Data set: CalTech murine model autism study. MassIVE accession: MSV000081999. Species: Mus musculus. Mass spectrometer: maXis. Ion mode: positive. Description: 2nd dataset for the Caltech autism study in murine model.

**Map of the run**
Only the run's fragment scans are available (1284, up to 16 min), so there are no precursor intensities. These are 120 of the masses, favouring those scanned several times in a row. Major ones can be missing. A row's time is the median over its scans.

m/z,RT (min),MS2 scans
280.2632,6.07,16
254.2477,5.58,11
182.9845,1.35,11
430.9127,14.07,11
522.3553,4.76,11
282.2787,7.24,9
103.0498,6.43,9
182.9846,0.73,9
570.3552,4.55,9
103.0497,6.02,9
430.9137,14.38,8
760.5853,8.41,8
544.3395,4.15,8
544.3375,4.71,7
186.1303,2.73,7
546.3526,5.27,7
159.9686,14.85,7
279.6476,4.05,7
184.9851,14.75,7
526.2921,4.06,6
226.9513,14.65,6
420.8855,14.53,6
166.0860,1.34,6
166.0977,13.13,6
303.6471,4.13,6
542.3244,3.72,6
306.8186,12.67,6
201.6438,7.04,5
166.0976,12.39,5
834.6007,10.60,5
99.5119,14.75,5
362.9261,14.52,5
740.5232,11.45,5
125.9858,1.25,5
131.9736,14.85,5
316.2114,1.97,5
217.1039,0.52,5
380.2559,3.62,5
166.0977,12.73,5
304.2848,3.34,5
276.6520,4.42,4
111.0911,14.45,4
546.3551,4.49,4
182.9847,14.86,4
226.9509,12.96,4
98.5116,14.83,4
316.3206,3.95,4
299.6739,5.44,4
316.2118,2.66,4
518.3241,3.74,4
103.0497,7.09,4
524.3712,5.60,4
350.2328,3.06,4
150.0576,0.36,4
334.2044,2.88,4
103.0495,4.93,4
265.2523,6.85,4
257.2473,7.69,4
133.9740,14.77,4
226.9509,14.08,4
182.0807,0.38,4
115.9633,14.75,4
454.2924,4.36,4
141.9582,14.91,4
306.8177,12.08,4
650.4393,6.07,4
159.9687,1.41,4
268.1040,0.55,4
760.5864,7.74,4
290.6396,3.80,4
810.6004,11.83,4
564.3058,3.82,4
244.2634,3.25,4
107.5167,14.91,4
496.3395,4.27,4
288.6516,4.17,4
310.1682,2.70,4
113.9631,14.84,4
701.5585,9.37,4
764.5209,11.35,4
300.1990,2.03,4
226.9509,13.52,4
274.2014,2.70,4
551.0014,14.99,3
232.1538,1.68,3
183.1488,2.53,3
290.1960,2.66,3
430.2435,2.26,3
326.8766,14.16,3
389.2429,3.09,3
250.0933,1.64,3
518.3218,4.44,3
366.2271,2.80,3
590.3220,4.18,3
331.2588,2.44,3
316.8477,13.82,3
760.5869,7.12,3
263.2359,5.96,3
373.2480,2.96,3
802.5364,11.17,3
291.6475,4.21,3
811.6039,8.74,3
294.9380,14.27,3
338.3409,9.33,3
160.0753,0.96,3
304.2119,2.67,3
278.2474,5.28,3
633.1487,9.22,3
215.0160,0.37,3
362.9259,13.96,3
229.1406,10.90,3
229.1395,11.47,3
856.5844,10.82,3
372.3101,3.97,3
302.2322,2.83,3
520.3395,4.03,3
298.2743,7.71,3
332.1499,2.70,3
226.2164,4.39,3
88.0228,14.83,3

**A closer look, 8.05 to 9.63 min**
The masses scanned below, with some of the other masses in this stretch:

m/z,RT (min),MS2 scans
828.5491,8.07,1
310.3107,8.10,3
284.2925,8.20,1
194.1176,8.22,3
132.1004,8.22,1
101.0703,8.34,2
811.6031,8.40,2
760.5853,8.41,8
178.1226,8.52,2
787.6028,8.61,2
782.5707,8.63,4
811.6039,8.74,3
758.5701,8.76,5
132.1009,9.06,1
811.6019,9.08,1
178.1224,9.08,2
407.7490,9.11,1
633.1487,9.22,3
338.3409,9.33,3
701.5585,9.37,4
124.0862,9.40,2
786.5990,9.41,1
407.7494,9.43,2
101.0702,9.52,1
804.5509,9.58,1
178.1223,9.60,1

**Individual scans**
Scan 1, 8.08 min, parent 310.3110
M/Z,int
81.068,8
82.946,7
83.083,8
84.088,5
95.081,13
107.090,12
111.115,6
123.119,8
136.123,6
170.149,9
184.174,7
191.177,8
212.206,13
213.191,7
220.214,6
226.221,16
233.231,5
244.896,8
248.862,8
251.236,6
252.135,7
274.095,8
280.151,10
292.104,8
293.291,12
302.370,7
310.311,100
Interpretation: Precursor loses C3H9N to 251.236. Best ion formula, uncertain: C20H40NO+. A better scan would help confirm this.

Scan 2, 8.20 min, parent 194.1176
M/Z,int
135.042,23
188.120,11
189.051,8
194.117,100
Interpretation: Best ion formula, uncertain: C11H16NO2+. A better scan would help confirm this.

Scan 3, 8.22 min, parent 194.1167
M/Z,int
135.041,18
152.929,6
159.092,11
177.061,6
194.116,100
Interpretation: Ion formula C11H16NO2+; adduct and structure open. A better scan would help confirm this.

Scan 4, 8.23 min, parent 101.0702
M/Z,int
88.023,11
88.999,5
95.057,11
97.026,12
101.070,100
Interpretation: Best ion formula, uncertain: C4H9N2O+.

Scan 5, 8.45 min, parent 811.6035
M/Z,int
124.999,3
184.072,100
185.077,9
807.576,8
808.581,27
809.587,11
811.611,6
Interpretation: Probably PC 38:4, C46H84NO8P, as [M+H]+. The selected precursor is its M+1 isotope peak.

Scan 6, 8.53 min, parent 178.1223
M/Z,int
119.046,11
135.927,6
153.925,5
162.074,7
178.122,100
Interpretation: Best ion formula, uncertain: C11H16NO+.

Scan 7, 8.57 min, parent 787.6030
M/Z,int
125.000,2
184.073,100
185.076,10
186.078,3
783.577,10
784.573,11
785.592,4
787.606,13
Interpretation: Ion formula C44H85NO8P+; adduct and structure open. Likely class: Glycerophospholipids. The selected precursor is its M+1 isotope peak.

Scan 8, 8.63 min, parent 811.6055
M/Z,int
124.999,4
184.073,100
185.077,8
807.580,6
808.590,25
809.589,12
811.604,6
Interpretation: Probably PC 38:4, C46H84NO8P, as [M+H]+. The selected precursor is its M+1 isotope peak.

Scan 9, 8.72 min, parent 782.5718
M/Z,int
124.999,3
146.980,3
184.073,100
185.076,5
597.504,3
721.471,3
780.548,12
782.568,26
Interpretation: Best ion formula, uncertain: C44H81NO8P+. Likely class: Glycerophospholipids.

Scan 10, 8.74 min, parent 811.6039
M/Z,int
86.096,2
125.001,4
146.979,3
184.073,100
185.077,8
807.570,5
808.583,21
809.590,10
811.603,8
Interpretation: Probably PC 38:4, C46H84NO8P, as [M+H]+. The selected precursor is its M+1 isotope peak.

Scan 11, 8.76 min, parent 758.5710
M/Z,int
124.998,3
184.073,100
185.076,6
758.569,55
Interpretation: Tentatively the lipid PC 34:2 (C42H80NO8P, [M+H]+).

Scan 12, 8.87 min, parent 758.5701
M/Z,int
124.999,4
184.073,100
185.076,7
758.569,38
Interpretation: Tentatively the lipid PC 34:2 (C42H80NO8P, [M+H]+).

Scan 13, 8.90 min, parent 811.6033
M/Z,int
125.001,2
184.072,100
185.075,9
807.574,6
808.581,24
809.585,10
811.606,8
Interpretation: Probably PC 38:4, C46H84NO8P, as [M+H]+. The selected precursor is its M+1 isotope peak.

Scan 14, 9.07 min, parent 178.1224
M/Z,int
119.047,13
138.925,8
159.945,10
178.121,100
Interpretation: Ion formula C11H16NO+; adduct and structure open. A better scan would help confirm this.

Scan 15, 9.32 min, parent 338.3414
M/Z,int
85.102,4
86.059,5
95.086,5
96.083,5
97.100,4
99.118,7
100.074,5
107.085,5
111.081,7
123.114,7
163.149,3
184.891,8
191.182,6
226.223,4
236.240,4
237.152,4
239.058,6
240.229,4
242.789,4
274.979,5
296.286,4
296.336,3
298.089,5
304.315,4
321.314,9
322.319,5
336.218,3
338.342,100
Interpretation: Precursor loses NH3 to 321.314. Peaks explained: 321.314 C22H41O+, 99.118 C7H15+. Likely formula C22H43NO ([M+H]+, ion C22H44NO+).

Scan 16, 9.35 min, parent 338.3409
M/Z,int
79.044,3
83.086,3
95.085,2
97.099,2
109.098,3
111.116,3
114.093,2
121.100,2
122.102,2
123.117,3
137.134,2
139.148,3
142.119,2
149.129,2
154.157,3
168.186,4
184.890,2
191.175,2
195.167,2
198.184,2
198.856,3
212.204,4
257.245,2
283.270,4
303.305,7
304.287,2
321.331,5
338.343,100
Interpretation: Peaks explained: 303.305 C22H39+, 139.148 C10H19+, 123.117 C9H15+, 83.086 C6H11+. Tentatively the lipid FA 22:1 amide (C22H43NO, [M+H]+).

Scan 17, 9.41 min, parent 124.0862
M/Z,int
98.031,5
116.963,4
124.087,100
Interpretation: Best ion formula, uncertain: C6H10N3+. A better scan would help confirm this.

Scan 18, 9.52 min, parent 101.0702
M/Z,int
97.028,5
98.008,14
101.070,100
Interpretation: Best ion formula, uncertain: C4H9N2O+. A better scan would help confirm this.

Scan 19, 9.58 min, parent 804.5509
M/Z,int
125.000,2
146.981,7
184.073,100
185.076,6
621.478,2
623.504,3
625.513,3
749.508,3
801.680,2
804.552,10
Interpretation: Likely formula C46H78NO8P ([M+H]+, ion C46H79NO8P+). Likely class: Glycerophospholipids.

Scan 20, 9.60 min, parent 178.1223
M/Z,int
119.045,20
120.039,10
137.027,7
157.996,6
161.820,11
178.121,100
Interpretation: Best ion formula, uncertain: C11H16NO+.

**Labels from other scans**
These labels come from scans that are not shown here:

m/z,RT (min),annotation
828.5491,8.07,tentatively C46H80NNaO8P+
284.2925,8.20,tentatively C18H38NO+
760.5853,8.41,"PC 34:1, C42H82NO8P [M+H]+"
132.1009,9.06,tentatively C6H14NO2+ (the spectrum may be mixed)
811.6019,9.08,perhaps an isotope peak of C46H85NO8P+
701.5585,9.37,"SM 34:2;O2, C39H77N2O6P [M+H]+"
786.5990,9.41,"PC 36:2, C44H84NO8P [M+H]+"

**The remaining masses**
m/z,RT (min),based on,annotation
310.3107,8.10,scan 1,tentatively C20H40NO+
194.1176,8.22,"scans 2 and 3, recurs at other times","tentatively C11H16NO2+ (perhaps background, or a peak's tail)"
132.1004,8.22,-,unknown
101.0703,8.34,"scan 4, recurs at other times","tentatively C4H9N2O+ (perhaps background, or a peak's tail)"
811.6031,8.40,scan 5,perhaps an isotope peak of C46H85NO8P+
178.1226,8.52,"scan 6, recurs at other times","tentatively C11H16NO+ (perhaps background, or a peak's tail)"
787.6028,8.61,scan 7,perhaps an isotope peak of C44H85NO8P+
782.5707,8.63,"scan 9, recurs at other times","tentatively C44H81NO8P+ (perhaps background, or a peak's tail)"
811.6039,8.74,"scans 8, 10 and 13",perhaps an isotope peak of C46H85NO8P+
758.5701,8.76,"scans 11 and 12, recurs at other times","tentatively PC 34:2, C42H80NO8P [M+H]+ (perhaps background, or a peak's tail)"
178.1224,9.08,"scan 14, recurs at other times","probably C11H16NO+ (perhaps background, or a peak's tail)"
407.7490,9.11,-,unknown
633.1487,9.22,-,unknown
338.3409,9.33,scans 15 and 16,"tentatively FA 22:1 amide, C22H43NO [M+H]+, usually a lab contaminant"
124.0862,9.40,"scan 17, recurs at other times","tentatively C6H10N3+ (perhaps background, or a peak's tail)"
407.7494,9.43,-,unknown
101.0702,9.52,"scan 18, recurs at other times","tentatively C4H9N2O+ (perhaps background, or a peak's tail)"
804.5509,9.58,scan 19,probably C46H78NO8P [M+H]+
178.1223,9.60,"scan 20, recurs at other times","tentatively C11H16NO+ (perhaps background, or a peak's tail)"